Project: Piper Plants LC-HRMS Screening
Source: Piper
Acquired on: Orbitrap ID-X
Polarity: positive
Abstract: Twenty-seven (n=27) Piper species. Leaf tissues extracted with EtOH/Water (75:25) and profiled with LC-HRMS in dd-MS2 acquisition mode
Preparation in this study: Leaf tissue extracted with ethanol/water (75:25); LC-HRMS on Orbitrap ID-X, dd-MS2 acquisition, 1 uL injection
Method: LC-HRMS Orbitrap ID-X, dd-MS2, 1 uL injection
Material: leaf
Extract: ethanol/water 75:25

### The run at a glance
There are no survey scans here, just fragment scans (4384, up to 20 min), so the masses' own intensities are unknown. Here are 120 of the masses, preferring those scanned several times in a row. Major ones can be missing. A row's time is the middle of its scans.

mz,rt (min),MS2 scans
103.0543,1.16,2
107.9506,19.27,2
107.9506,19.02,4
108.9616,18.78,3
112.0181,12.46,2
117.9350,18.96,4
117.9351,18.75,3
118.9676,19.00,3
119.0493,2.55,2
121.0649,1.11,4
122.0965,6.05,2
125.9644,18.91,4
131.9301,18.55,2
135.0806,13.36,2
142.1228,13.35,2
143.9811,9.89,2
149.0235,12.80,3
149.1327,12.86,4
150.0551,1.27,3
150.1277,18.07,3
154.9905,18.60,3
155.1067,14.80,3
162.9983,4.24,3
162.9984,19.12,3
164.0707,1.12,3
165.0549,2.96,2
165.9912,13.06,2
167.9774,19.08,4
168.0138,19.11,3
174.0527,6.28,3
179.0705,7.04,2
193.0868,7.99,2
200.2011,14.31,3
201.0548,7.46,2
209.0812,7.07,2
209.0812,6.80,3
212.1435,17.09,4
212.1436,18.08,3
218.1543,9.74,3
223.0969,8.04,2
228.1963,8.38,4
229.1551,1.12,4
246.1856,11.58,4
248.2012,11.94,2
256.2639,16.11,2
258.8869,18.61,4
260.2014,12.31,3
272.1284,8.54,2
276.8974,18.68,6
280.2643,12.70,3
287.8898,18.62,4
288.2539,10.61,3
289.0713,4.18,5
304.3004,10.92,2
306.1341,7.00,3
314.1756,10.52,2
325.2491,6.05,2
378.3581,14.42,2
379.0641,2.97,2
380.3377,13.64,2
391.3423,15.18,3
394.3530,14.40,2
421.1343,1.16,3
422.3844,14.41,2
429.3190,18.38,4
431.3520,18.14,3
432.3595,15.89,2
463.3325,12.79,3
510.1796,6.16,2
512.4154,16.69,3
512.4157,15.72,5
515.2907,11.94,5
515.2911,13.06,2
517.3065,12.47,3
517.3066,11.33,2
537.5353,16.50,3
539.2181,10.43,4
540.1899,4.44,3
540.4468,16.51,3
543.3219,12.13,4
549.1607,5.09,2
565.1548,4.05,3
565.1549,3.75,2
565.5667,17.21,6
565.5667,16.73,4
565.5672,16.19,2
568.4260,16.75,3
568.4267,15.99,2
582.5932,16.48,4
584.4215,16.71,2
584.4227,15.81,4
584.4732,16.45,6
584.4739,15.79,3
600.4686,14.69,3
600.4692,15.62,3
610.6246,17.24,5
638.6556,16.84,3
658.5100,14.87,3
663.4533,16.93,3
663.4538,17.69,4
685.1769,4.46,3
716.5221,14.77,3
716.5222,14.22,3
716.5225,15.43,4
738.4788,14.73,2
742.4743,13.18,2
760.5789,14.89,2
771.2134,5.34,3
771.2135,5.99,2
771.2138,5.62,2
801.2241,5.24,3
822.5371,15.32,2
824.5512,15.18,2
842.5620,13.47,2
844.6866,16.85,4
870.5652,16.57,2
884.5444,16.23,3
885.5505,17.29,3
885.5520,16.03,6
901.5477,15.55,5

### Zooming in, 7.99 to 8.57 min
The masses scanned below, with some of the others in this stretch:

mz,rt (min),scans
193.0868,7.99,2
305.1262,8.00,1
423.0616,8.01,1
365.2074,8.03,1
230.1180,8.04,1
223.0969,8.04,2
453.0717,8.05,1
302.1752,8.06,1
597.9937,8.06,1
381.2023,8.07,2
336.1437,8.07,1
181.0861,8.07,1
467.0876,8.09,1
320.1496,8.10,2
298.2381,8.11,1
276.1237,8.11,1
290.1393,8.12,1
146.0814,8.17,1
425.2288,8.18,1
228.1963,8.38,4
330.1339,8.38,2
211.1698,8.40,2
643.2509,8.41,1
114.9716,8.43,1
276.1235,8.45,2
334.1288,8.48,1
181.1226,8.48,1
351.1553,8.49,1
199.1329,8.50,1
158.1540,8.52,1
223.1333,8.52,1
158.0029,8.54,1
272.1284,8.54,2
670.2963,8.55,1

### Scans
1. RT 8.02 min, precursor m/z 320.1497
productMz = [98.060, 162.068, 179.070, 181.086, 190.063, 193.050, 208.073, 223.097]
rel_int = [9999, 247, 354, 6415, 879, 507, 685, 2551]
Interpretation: Likely formula C17H21NO5 ([M+H]+, ion C17H22NO5+).
Assigned peaks: 98.060 C5H8NO+; 181.086 C10H13O3+; 193.050 C10H9O4+; 223.097 C12H15O4+
Chance of each structure for C17H21NO5 [M+H]+: 22% Dihydropiplartine, COc1cc(CCC(=O)N2CCC=CC2=O)cc(OC)c1OC; 8% COc1cc(CCC(=O)N2C=CC(=O)CC2)cc(OC)c1OC; 70% not listed

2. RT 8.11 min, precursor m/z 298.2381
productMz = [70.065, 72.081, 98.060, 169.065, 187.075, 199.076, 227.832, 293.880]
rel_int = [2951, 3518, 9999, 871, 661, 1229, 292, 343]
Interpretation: The ion is C17H32NO3+.
Assigned peaks: 70.065 C4H8N+; 72.081 C4H10N+; 98.060 C5H8NO+

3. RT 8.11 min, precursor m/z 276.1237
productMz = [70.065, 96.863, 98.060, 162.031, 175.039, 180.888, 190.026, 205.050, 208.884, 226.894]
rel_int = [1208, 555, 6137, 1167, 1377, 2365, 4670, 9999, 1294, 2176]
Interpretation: Likely formula C15H17NO4 ([M+H]+, ion C15H18NO4+).
Assigned peaks: 70.065 C4H8N+; 98.060 C5H8NO+; 162.031 C9H6O3+•; 175.039 C10H7O3+; 190.026 C10H6O4+•; 205.050 C11H9O4+
Chance of each structure for C15H17NO4 [M+H]+: 20% COc1cc2c(cc1C=CC(=O)N1CCCC1)OCO2; 5% COc1cc(C=CC(=O)N2CCCC2)cc2c1OCO2; 75% not listed

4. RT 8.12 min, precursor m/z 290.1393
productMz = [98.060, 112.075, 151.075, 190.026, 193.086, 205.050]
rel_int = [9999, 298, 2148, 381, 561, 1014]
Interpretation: Likely formula C16H19NO4 ([M+H]+, ion C16H20NO4+).
Assigned peaks: 98.060 C5H8NO+; 151.075 C9H11O2+; 193.086 C11H13O3+; 205.050 C11H9O4+
Chance of each structure for C16H19NO4 [M+H]+: 16% COc1ccc(CCC(=O)N2CCC=CC2=O)cc1OC; 4% COc1cc(C=CC(O)N2CCC=CC2=O)cc(OC)c1; 80% not listed

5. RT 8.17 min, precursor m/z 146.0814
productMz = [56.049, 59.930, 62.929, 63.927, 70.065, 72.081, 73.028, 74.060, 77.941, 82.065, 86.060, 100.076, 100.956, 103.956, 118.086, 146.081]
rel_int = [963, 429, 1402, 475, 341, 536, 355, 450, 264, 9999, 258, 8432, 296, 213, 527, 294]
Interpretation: Likely formula C6H11NO3 ([M+H]+, ion C6H12NO3+).
Assigned peaks: 56.049 C3H6N+; 72.081 C4H10N+; 74.060 C3H8NO+; 82.065 C5H8N+; 100.076 C5H10NO+; 118.086 C5H12NO2+; 146.081 C6H12NO3+ (precursor)
Chance of each structure for C6H11NO3 [M+H]+: 37% CN1CC(O)CC1C(=O)O; 7% O=C(O)C1CCC(O)CN1; 4% (4-hydroxy-1-methylpyrrolidin-2-yl) formate, CN1CC(O)CC1OC=O; 52% not listed

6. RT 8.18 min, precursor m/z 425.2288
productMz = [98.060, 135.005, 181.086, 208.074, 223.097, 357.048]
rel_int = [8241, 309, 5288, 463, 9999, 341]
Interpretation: Candidate ion formulas, none certain: C21H33N2O7+ 0.53. Top candidate: [M+H]+ of C21H32N2O7. If C21H33N2O7+: fragments: 223.097 C12H15O4+, 181.086 C10H13O3+, 98.060 C5H8NO+.

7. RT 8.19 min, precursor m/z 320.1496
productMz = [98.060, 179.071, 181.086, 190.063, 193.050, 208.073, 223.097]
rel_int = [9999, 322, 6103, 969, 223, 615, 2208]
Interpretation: Likely formula C17H21NO5 ([M+H]+, ion C17H22NO5+).
Assigned peaks: 98.060 C5H8NO+; 181.086 C10H13O3+; 223.097 C12H15O4+
Chance of each structure for C17H21NO5 [M+H]+: 22% Dihydropiplartine, COc1cc(CCC(=O)N2CCC=CC2=O)cc(OC)c1OC; 8% COc1cc(CCC(=O)N2C=CC(=O)CC2)cc(OC)c1OC; 70% not listed

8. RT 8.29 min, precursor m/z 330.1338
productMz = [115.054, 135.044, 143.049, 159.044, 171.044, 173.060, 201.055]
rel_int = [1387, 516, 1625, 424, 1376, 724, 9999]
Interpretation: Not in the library, but it fragments like Piperyline (O=C(C=CC=Cc1ccc2c(c1)OCO2)N1CCCC1) offset by +58.0055 = +C2H2O2. Formula C18H19NO5, [M+H]+. The link is tentative.
Assigned peaks: 115.054 C9H7+; 135.044 C8H7O2+; 143.049 C10H7O+; 159.044 C10H7O2+; 171.044 C11H7O2+; 173.060 C11H9O2+; 201.055 C12H9O3+

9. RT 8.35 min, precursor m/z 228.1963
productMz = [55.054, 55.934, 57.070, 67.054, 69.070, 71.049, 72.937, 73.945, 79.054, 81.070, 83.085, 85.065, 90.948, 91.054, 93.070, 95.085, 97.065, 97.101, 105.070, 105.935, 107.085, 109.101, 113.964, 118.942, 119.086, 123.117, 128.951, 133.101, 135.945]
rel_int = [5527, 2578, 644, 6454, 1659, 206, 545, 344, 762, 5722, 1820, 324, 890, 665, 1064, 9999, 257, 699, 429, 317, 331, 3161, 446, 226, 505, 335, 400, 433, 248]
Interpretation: The ion is C13H26NO2+.
Assigned peaks: 55.054 C4H7+; 57.070 C4H9+; 67.054 C5H7+; 69.070 C5H9+; 79.054 C6H7+; 81.070 C6H9+; 83.085 C6H11+; 91.054 C7H7+; 93.070 C7H9+; 95.085 C7H11+; 97.101 C7H13+; 105.070 C8H9+; 109.101 C8H13+; 119.086 C9H11+; 133.101 C10H13+

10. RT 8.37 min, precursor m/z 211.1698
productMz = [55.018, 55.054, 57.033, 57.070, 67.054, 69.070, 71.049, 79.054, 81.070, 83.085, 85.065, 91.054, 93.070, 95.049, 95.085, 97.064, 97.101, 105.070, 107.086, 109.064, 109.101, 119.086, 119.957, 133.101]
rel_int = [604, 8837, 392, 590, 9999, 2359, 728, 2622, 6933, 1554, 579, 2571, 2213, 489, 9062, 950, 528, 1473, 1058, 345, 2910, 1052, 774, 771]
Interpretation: The ion is C13H23O2+.
Assigned peaks: 55.018 C3H3O+; 55.054 C4H7+; 57.070 C4H9+; 67.054 C5H7+; 69.070 C5H9+; 71.049 C4H7O+; 79.054 C6H7+; 81.070 C6H9+; 83.085 C6H11+; 85.065 C5H9O+; 91.054 C7H7+; 93.070 C7H9+; 95.049 C6H7O+; 95.085 C7H11+; 97.064 C6H9O+; 97.101 C7H13+; 105.070 C8H9+; 107.086 C8H11+; 109.101 C8H13+; 133.101 C10H13+

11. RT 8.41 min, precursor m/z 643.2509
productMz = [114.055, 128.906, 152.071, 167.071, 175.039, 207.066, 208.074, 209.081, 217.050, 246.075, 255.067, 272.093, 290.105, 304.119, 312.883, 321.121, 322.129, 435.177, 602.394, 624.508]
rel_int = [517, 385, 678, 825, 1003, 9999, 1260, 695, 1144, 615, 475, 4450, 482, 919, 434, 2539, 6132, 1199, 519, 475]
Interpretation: Possibly a dimer of the ion at 322.129. Small ions: 167.071 C9H11O3+, 114.055 C5H8NO2+. Candidate ion formulas, none certain: C32H39N2O12+ 0.21.

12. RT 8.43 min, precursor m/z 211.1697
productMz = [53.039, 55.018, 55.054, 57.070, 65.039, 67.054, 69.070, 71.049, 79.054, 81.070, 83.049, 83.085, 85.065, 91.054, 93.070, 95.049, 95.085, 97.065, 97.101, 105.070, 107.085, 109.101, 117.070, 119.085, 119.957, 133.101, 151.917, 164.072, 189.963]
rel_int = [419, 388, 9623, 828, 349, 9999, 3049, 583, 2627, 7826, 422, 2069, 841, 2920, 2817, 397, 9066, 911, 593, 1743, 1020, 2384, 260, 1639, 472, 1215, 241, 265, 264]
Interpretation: The ion is C13H23O2+.
Assigned peaks: 53.039 C4H5+; 55.054 C4H7+; 57.070 C4H9+; 67.054 C5H7+; 69.070 C5H9+; 71.049 C4H7O+; 79.054 C6H7+; 81.070 C6H9+; 83.049 C5H7O+; 83.085 C6H11+; 85.065 C5H9O+; 91.054 C7H7+; 93.070 C7H9+; 95.085 C7H11+; 97.065 C6H9O+; 97.101 C7H13+; 105.070 C8H9+; 107.085 C8H11+; 109.101 C8H13+; 133.101 C10H13+

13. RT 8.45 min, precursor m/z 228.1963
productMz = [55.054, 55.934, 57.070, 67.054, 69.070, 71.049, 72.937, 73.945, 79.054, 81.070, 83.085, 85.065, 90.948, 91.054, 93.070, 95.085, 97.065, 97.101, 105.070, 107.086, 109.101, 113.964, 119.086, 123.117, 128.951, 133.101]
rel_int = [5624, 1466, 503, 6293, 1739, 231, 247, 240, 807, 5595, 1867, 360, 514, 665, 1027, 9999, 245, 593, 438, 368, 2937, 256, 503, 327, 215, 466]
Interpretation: The ion is C13H26NO2+.
Assigned peaks: 55.054 C4H7+; 57.070 C4H9+; 67.054 C5H7+; 69.070 C5H9+; 79.054 C6H7+; 81.070 C6H9+; 83.085 C6H11+; 91.054 C7H7+; 93.070 C7H9+; 95.085 C7H11+; 97.101 C7H13+; 105.070 C8H9+; 109.101 C8H13+; 119.086 C9H11+; 133.101 C10H13+

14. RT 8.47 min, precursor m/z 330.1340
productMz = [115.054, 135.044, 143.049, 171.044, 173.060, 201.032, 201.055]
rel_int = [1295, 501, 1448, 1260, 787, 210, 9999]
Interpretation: The ion is C18H20NO5+.
Assigned peaks: 115.054 C9H7+; 135.044 C8H7O2+; 143.049 C10H7O+; 171.044 C11H7O2+; 173.060 C11H9O2+; 201.055 C12H9O3+

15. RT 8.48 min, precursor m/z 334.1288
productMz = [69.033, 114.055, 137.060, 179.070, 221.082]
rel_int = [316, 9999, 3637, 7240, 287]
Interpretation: The ion is C17H20NO6+.
Assigned peaks: 114.055 C5H8NO2+; 137.060 C8H9O2+; 179.070 C10H11O3+

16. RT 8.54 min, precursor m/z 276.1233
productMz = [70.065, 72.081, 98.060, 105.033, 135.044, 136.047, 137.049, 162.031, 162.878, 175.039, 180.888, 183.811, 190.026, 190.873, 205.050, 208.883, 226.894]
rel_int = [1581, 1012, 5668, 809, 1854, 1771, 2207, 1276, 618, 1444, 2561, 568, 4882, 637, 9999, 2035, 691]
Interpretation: Likely formula C15H17NO4 ([M+H]+, ion C15H18NO4+).
Assigned peaks: 70.065 C4H8N+; 72.081 C4H10N+; 98.060 C5H8NO+; 105.033 C7H5O+; 135.044 C8H7O2+; 162.031 C9H6O3+•; 175.039 C10H7O3+; 190.026 C10H6O4+•; 205.050 C11H9O4+
Chance of each structure for C15H17NO4 [M+H]+: 19% COc1cc2c(cc1C=CC(=O)N1CCCC1)OCO2; 5% COc1cc(C=CC(=O)N2CCCC2)cc2c1OCO2; 76% not listed

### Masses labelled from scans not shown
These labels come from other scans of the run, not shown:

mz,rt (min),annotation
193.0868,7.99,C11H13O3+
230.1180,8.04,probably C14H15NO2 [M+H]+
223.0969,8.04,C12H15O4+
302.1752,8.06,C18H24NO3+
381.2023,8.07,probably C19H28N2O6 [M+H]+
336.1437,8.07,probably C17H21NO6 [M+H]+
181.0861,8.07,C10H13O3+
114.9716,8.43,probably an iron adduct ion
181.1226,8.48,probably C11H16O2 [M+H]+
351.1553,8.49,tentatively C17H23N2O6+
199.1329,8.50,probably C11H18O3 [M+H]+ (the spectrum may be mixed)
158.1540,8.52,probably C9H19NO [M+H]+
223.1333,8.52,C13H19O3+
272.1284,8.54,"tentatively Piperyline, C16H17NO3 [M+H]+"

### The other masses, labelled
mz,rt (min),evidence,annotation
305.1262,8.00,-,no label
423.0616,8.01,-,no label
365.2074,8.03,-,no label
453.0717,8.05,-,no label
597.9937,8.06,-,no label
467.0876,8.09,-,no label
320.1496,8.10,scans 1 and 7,probably C17H21NO5 [M+H]+
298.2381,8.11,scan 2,C17H32NO3+
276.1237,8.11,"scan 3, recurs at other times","probably C15H17NO4 [M+H]+ (perhaps background, or a peak's tail)"
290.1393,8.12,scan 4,probably C16H19NO4 [M+H]+
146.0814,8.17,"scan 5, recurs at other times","probably C6H11NO3 [M+H]+ (perhaps background, or a peak's tail)"
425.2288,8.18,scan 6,no label
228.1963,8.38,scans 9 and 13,C13H26NO2+
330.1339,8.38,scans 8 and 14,probably C18H19NO5 [M+H]+
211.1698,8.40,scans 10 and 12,C13H23O2+
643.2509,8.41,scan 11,no label
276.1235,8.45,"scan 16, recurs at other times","probably C15H17NO4 [M+H]+ (perhaps background, or a peak's tail)"
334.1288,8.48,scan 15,C17H20NO6+
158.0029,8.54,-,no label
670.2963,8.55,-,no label